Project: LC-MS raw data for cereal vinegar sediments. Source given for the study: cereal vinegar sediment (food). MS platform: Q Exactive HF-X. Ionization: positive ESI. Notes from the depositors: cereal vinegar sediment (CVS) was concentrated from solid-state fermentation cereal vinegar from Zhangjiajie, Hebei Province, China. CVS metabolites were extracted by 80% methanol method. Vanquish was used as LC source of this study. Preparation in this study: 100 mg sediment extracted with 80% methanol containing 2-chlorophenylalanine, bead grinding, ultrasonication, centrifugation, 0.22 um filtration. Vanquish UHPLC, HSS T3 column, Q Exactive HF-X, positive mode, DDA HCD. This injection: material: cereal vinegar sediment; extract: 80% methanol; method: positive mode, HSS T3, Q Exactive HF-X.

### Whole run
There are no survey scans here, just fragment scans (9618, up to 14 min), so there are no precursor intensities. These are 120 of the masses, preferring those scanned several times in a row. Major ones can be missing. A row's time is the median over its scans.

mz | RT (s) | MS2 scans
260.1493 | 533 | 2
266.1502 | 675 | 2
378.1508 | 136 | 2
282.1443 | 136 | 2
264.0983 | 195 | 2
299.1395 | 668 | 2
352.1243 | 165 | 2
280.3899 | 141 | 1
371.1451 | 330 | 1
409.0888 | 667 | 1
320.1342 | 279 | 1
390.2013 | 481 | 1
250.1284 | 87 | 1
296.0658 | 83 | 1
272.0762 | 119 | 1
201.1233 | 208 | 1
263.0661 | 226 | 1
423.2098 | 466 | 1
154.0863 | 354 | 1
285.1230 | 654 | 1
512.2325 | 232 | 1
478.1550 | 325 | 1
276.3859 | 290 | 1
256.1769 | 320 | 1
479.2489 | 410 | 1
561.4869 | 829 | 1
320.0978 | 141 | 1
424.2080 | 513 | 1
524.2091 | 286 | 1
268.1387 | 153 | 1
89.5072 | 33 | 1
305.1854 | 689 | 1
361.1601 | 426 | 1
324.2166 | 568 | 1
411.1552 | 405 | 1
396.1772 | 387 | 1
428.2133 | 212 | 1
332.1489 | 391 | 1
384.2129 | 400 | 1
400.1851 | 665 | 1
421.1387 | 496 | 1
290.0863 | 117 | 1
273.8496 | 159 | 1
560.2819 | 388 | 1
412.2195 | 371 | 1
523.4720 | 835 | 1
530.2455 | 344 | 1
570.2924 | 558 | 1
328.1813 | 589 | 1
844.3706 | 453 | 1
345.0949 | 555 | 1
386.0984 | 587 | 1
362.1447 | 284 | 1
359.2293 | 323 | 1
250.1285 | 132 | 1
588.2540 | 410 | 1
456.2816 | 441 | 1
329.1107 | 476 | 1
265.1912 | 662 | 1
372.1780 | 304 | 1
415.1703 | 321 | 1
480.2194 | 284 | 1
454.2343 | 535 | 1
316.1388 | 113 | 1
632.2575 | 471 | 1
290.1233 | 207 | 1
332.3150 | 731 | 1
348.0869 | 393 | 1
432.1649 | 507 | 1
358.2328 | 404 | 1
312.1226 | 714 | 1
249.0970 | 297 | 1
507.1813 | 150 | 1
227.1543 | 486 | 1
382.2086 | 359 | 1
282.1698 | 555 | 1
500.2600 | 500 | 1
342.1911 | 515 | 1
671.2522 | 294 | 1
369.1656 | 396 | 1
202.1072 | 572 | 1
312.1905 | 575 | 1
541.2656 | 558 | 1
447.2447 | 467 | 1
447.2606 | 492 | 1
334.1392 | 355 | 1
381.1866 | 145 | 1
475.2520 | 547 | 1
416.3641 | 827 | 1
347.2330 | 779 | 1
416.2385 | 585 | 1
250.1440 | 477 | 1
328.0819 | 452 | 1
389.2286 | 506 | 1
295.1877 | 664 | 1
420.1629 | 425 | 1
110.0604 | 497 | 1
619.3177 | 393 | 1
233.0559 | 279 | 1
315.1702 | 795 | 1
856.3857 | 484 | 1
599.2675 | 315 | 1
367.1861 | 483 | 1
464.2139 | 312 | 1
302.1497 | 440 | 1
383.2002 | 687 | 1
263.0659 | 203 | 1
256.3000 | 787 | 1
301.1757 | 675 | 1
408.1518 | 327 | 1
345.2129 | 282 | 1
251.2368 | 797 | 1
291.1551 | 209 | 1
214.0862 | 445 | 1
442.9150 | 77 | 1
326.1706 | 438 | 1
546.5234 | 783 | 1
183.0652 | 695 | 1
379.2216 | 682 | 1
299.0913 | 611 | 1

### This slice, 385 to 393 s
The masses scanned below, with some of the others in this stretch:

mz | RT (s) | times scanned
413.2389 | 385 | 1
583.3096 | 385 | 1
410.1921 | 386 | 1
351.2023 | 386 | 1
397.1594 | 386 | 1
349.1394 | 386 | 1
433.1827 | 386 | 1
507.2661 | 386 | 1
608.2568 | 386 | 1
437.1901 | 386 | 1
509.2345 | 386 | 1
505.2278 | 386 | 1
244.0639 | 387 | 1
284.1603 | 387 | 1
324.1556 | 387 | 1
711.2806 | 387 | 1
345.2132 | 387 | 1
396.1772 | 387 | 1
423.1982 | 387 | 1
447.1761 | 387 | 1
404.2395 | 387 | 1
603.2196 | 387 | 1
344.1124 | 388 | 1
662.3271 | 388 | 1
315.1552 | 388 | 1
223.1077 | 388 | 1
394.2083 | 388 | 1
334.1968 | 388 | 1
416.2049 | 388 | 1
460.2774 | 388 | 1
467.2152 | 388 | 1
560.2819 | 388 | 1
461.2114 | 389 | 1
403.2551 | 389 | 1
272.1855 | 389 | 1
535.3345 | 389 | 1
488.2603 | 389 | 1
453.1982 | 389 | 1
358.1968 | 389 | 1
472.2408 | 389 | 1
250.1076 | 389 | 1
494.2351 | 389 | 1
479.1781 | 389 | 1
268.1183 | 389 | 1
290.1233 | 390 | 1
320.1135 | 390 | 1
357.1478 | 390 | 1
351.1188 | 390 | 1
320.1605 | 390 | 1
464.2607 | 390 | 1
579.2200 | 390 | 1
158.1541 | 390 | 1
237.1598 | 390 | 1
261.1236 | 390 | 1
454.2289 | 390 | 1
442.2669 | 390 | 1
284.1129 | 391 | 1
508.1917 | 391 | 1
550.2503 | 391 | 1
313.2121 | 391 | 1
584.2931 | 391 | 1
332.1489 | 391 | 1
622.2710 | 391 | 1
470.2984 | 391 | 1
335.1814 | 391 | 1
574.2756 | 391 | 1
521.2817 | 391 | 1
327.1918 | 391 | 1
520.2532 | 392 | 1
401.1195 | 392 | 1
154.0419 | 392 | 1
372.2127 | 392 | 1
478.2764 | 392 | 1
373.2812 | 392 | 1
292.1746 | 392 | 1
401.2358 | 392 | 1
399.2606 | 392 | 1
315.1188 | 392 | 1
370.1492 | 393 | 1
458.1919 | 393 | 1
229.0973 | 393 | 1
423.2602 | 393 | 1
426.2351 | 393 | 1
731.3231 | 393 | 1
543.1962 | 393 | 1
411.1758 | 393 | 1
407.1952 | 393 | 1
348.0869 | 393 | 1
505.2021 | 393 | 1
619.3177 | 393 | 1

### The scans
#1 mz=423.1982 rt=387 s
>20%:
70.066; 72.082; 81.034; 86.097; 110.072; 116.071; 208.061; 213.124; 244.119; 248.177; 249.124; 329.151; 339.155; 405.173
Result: Ion formula probably C17H31N2O10+. The call may need more than this one scan.

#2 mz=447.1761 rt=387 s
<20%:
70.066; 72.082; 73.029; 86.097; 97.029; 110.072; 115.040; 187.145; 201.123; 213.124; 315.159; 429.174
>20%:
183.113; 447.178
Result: C22H27N2O8+; most likely C22H26N2O8 as [M+H]+. No structure assigned. A better scan would help confirm this.

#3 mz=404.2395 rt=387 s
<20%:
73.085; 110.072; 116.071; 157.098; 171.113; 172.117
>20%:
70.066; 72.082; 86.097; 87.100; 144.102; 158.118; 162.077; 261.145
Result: Assigned product ions: 158.118 C8H16NO2+, 144.102 C7H14NO2+, 86.097 C5H12N+, 72.082 C4H10N+. Ion formula probably C18H34N3O7+.

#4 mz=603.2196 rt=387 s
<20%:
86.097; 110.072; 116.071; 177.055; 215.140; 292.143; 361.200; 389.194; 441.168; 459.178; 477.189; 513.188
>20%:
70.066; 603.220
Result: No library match. Candidate ion formulas, none certain: C30H31N6O8+, score 0.08. Precursor loses C6H10O5 to 441.168. Small ions: 116.071 C5H10NO2+, 110.072 C5H8N3+, 86.097 C5H12N+, 70.066 C4H8N+. Often a marker: 110.072 (histidine immonium), 86.097 (leucine or isoleucine immonium), 70.066 (proline immonium); isomers are possible.

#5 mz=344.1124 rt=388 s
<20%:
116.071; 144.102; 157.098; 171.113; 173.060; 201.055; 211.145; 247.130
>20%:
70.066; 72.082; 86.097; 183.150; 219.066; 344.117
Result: Fragments: 219.066 C12H11O4+, 201.055 C12H9O3+, 72.082 C4H10N+, 70.066 C4H8N+. Ion formula probably C18H18NO6+.

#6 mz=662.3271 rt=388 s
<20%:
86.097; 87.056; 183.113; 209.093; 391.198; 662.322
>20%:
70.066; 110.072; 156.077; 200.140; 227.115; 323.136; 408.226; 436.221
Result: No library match. No confident formula. Small ions: 156.077 C6H10N3O2+, 110.072 C5H8N3+, 87.056 C3H7N2O+, 86.097 C5H12N+, 70.066 C4H8N+. Often a marker: 110.072 (histidine immonium), 86.097 (leucine or isoleucine immonium), 70.066 (proline immonium); isomers are possible.

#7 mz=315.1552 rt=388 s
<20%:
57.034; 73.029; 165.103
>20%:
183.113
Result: C14H23N2O6+; most likely C14H22N2O6 as [M+H]+. No structure assigned.

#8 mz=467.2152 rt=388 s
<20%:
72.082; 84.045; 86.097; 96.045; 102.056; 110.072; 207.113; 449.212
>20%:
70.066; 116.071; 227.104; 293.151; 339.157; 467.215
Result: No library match. No confident formula. Small ions: 116.071 C5H10NO2+, 110.072 C5H8N3+, 86.097 C5H12N+, 84.045 C4H6NO+, 70.066 C4H8N+. Often a marker: 110.072 (histidine immonium), 86.097 (leucine or isoleucine immonium), 84.045 (glutamate or glutamine fragment); isomers are possible.

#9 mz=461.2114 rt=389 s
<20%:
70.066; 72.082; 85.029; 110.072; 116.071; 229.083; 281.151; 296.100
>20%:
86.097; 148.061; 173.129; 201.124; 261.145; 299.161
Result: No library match. Candidate ion formulas, none certain: C19H30N6NaO6+, score 0.55. Top candidate: [M+Na]+ of C19H30N6O6. If C19H30N6NaO6+: fragment formulas: 173.129 C8H17N2O2+, 86.097 C5H12N+. Precursor loses C6H10O5 to 299.161.

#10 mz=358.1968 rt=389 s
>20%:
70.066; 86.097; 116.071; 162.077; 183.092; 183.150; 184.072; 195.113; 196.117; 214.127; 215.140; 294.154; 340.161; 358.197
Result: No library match. No confident formula. Small ions: 162.077 C6H12NO4+, 116.071 C5H10NO2+, 86.097 C5H12N+, 70.066 C4H8N+. Often a marker: 70.066 (proline immonium); isomers are possible.

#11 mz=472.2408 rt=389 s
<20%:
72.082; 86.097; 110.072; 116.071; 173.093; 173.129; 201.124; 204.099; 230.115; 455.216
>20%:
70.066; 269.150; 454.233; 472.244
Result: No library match. Candidate ion formulas, none certain: C20H34N5O8+, score 0.61. Top candidate: [M+H]+ of C20H33N5O8. If C20H34N5O8+: peaks explained: 454.233 C20H32N5O7+, 269.150 C13H21N2O4+, 173.093 C7H13N2O3+, 70.066 C4H8N+. Precursor loses NH3 to 455.216, H2O to 454.233.

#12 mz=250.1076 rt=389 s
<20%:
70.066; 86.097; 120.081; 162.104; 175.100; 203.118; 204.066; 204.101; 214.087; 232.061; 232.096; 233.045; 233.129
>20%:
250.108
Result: Ion formula probably C13H16NO4+. Another ion of the same compound would help confirm this.

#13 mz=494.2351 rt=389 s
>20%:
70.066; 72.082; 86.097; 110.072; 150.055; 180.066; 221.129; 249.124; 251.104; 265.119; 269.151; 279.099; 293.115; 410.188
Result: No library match. No confident formula. Small ions: 110.072 C5H8N3+, 86.097 C5H12N+, 72.082 C4H10N+, 70.066 C4H8N+. Often a marker: 110.072 (histidine immonium), 86.097 (leucine or isoleucine immonium), 70.066 (proline immonium); isomers are possible.

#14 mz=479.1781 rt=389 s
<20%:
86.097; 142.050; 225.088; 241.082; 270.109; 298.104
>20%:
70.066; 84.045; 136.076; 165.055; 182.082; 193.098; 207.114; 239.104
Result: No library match. No confident formula. Small ions: 142.050 C6H8NO3+, 136.076 C8H10NO+, 86.097 C5H12N+, 84.045 C4H6NO+, 70.066 C4H8N+. Often a marker: 136.076 (tyrosine immonium), 86.097 (leucine or isoleucine immonium), 84.045 (glutamate or glutamine fragment); isomers are possible.

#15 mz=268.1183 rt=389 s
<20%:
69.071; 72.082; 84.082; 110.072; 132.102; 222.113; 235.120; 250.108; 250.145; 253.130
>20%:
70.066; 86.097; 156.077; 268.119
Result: Ion formula probably C13H18NO5+. Class: Carboxylic acids and derivatives.

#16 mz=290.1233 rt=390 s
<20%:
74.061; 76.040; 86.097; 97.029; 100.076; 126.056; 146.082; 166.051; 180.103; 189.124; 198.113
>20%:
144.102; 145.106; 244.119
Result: C12H20NO7+; most likely C12H19NO7 as [M+H]+. No structure assigned.

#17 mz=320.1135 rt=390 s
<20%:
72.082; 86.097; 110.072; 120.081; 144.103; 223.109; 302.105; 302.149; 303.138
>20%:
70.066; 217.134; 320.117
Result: Ion formula probably C16H18NO6+. A better scan would help confirm this.

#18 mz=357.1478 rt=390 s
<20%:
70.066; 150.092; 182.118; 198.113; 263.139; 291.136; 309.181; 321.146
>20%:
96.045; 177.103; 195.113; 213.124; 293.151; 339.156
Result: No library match. No confident formula. Small ions: 150.092 C9H12NO+, 96.045 C5H6NO+, 70.066 C4H8N+.

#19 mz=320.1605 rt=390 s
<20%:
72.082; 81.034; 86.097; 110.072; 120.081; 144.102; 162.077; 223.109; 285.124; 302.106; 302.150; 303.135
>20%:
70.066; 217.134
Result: [M+H]+ of C16H21N3O4; a weak lead is Pro-Phe-Gly, O=C(O)CNC(=O)C(Cc1ccccc1)NC(=O)C1CCCN1 or something close to it.
Possible structures for C16H21N3O4 [M+H]+ (probability):
- Pro-Phe-Gly, O=C(O)CNC(=O)C(Cc1ccccc1)NC(=O)C1CCCN1: 37%
- something else: 63%

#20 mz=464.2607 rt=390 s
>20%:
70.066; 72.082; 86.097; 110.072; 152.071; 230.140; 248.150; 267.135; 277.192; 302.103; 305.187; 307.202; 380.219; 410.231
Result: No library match. No confident formula. Precursor loses 3 H2O to 410.231. Small ions: 152.071 C8H10NO2+, 110.072 C5H8N3+, 86.097 C5H12N+, 72.082 C4H10N+, 70.066 C4H8N+. Often a marker: 110.072 (histidine immonium), 86.097 (leucine or isoleucine immonium), 70.066 (proline immonium); isomers are possible.

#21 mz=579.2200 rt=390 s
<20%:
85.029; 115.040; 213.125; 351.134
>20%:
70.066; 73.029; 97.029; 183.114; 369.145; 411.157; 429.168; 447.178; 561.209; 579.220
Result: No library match. Candidate ion formulas, none certain: C27H35N2O12+, score 0.17. Small ions: 115.040 C5H7O3+, 97.029 C5H5O2+, 85.029 C4H5O2+, 73.029 C3H5O2+, 70.066 C4H8N+. Often a marker: 70.066 (proline immonium); isomers are possible.

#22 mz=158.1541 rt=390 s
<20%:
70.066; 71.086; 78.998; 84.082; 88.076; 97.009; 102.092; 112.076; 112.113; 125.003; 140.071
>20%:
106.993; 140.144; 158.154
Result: C9H20NO+; most likely C9H19NO as [M+H]+. No structure assigned.

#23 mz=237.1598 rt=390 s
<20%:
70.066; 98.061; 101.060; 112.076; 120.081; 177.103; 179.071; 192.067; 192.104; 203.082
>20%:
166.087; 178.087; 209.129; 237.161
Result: Fragments: 209.129 C11H17N2O2+, 178.087 C10H12NO2+, 166.087 C9H12NO2+, 120.081 C8H10N+, 112.076 C6H10NO+, 70.066 C4H8N+. The ion is C13H21N2O2+.

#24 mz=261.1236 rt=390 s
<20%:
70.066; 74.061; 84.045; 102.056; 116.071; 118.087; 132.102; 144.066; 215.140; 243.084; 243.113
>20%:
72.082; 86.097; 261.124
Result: Assigned product ions: 118.087 C5H12NO2+, 86.097 C5H12N+, 74.061 C3H8NO+, 72.082 C4H10N+. Ion formula probably C14H17N2O3+.

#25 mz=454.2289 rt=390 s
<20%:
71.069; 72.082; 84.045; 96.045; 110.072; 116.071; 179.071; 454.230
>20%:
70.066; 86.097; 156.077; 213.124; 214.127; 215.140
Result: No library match. No confident formula. Small ions: 156.077 C6H10N3O2+, 116.071 C5H10NO2+, 110.072 C5H8N3+, 86.097 C5H12N+, 70.066 C4H8N+. Often a marker: 110.072 (histidine immonium), 86.097 (leucine or isoleucine immonium), 70.066 (proline immonium); isomers are possible.

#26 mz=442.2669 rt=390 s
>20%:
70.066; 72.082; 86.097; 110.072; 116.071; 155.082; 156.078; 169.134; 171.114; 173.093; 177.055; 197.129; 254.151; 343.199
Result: Ion formula probably C20H36N5O6+. A better scan would help confirm this.
Possible structures for C20H35N5O6 [M+H]+ (probability):
- CC(C)CC(N)C(=O)N1CCCC1C(=O)NCC(=O)NC(C(=O)NCC(=O)O)C(C)C: 6%
- COC(=O)CNC(=O)C(NC(=O)CNC(=O)C1CCCN1C(=O)C(N)C(C)C)C(C)C: 3%
- CCC(C)C(NC(=O)CNC(=O)CNC(=O)C1CCCN1C(=O)C(N)C(C)C)C(=O)O (in silico): 3%
- something else: 88%

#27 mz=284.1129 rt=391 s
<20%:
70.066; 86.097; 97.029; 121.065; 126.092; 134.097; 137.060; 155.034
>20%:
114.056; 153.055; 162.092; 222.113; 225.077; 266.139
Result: C13H18NO6+; most likely C13H17NO6 as [M+H]+. No structure assigned.

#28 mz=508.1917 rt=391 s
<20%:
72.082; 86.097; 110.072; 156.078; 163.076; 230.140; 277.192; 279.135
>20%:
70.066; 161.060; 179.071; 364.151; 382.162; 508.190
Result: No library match. No confident formula. Small ions: 156.078 C6H10N3O2+, 110.072 C5H8N3+, 86.097 C5H12N+, 72.082 C4H10N+, 70.066 C4H8N+. Often a marker: 70.066 (proline immonium); isomers are possible.

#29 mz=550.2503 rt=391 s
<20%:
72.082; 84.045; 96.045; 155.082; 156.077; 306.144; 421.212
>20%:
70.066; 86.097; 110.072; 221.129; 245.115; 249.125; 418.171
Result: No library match. Candidate ion formulas, none certain: C25H36N5O9+, score 0.08. Small ions: 155.082 C7H11N2O2+, 110.072 C5H8N3+, 86.097 C5H12N+, 72.082 C4H10N+, 70.066 C4H8N+. Often a marker: 110.072 (histidine immonium), 86.097 (leucine or isoleucine immonium), 70.066 (proline immonium); isomers are possible.

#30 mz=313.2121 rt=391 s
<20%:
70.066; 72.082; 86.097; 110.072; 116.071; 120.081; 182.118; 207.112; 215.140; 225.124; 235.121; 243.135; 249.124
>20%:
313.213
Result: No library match. Candidate ion formulas, none certain: C16H29N2O4+, score 0.46. Small ions: 120.081 C8H10N+, 116.071 C5H10NO2+, 86.097 C5H12N+, 72.082 C4H10N+, 70.066 C4H8N+. Often a marker: 120.081 (phenylalanine immonium), 86.097 (leucine or isoleucine immonium), 70.066 (proline immonium); isomers are possible.

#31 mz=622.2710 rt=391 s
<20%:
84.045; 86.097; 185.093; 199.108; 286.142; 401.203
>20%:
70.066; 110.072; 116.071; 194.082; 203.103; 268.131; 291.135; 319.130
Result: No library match. No confident formula. Small ions: 116.071 C5H10NO2+, 110.072 C5H8N3+, 86.097 C5H12N+, 84.045 C4H6NO+, 70.066 C4H8N+. Often a marker: 110.072 (histidine immonium), 86.097 (leucine or isoleucine immonium), 70.066 (proline immonium); isomers are possible.

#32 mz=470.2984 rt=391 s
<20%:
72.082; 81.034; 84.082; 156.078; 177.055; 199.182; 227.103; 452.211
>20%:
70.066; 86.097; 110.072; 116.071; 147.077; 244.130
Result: C22H40N5O6+; most likely C22H39N5O6 as [M+H]+. No structure assigned. Class: Polypeptides.
Possible structures for C22H39N5O6 [M+H]+ (probability):
- CCC(C)C(NC(=O)C(N)CC(C)C)C(=O)N1CCCC1C(=O)NC(CCC(N)=O)C(=O)O (in silico): 7%
- CCC(C)C(N)C(=O)NC(C(=O)N1CCCC1C(=O)NC(CCC(N)=O)C(=O)O)C(C)CC (in silico): 5%
- CCC(C)C(N)C(=O)NC(CC(C)C)C(=O)N1CCCC1C(=O)NC(CCC(N)=O)C(=O)O (in silico): 3%
- something else: 85%

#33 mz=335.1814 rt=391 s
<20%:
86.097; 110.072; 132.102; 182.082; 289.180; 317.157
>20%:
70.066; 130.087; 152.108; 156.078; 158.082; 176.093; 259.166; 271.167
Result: Assigned ions: 259.166 C12H23N2O4+, 176.093 C7H14NO4+, 158.082 C7H12NO3+, 152.108 C9H14NO+, 130.087 C6H12NO2+, 70.066 C4H8N+. C14H27N2O7+; most likely C14H26N2O7 as [M+H]+. No structure assigned.

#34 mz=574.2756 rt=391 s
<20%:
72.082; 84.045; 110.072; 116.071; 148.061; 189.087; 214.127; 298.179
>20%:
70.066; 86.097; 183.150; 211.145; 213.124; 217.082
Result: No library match. Candidate ion formulas, none certain: C29H40N3O9+, score 0.28; C21H44N5O11S+, score 0.15. Small ions: 148.061 C5H10NO4+, 116.071 C5H10NO2+, 110.072 C5H8N3+, 86.097 C5H12N+, 70.066 C4H8N+. Often a marker: 110.072 (histidine immonium), 86.097 (leucine or isoleucine immonium), 70.066 (proline immonium); isomers are possible.

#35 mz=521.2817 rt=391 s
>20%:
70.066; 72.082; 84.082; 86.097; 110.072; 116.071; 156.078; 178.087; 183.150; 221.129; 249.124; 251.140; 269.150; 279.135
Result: Assigned ions: 249.124 C13H17N2O3+, 178.087 C10H12NO2+, 116.071 C5H10NO2+, 110.072 C5H8N3+, 86.097 C5H12N+, 70.066 C4H8N+. Ion formula probably C22H41N4O10+.

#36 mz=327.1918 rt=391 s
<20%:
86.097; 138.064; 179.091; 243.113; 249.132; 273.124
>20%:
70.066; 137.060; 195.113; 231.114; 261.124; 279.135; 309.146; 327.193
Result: Ion formula probably C16H27N2O5+. Another ion of the same compound would help confirm this.

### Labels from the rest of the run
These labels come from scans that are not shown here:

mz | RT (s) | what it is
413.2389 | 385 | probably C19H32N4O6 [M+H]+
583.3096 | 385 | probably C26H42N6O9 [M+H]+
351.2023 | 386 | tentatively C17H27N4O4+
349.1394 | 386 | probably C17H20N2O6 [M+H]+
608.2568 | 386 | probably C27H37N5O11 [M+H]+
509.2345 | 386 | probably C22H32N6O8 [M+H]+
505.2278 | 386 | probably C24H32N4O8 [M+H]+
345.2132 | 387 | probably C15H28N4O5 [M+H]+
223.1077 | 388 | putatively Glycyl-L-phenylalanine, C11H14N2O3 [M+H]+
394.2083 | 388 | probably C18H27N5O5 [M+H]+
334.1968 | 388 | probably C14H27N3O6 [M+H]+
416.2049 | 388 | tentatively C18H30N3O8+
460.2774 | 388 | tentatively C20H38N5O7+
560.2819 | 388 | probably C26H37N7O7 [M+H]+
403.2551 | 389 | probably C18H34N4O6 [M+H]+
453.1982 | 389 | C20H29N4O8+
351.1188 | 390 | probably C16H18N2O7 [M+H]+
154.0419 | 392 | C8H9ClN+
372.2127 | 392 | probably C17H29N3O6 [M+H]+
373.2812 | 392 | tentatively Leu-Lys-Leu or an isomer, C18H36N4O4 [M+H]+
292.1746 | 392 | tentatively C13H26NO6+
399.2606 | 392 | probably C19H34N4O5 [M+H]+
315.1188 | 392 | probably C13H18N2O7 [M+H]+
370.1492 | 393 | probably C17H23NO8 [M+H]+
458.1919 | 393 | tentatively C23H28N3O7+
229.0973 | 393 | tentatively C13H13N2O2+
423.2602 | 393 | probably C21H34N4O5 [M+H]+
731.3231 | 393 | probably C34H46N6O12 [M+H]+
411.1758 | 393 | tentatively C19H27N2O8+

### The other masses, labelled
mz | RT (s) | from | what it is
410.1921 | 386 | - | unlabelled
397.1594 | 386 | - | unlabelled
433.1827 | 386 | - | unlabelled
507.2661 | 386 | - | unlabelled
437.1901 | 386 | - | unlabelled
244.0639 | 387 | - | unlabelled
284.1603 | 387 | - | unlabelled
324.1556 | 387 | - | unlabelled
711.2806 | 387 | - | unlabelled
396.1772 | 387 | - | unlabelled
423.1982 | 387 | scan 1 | tentatively C17H31N2O10+
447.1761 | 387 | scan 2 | probably C22H26N2O8 [M+H]+
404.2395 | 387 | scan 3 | tentatively C18H34N3O7+
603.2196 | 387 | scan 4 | unlabelled
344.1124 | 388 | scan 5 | tentatively C18H18NO6+
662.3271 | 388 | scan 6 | unlabelled
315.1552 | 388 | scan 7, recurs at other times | probably C14H22N2O6 [M+H]+ (perhaps background, or a peak's tail)
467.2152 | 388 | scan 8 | unlabelled
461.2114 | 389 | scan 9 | unlabelled
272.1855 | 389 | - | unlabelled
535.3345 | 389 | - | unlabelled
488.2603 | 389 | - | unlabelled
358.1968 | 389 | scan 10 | unlabelled
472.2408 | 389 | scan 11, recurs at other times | unlabelled (perhaps background, or a peak's tail)
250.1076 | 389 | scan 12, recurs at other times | tentatively C13H16NO4+ (perhaps background, or a peak's tail)
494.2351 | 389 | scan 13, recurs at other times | unlabelled (perhaps background, or a peak's tail)
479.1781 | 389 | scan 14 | unlabelled
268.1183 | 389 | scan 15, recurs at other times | tentatively C13H18NO5+ (perhaps background, or a peak's tail)
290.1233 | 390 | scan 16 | probably C12H19NO7 [M+H]+
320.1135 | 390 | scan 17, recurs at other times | tentatively C16H18NO6+ (perhaps background, or a peak's tail)
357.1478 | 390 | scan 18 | unlabelled
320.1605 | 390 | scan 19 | tentatively Pro-Phe-Gly or an isomer, C16H21N3O4 [M+H]+
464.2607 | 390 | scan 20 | unlabelled
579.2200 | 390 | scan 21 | unlabelled
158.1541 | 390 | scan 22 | probably C9H19NO [M+H]+
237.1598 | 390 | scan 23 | C13H21N2O2+
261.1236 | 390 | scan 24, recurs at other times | tentatively C14H17N2O3+ (perhaps background, or a peak's tail)
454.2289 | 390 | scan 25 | unlabelled
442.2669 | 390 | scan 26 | tentatively C20H36N5O6+
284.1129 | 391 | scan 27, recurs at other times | probably C13H17NO6 [M+H]+ (perhaps background, or a peak's tail)
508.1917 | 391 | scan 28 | unlabelled
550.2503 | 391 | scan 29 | unlabelled
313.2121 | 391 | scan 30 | unlabelled
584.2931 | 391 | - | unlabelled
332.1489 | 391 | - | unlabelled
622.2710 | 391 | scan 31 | unlabelled
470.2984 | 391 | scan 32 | probably C22H39N5O6 [M+H]+
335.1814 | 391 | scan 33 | probably C14H26N2O7 [M+H]+
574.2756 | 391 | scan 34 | unlabelled
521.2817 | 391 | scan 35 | tentatively C22H41N4O10+
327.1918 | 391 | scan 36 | tentatively C16H27N2O5+
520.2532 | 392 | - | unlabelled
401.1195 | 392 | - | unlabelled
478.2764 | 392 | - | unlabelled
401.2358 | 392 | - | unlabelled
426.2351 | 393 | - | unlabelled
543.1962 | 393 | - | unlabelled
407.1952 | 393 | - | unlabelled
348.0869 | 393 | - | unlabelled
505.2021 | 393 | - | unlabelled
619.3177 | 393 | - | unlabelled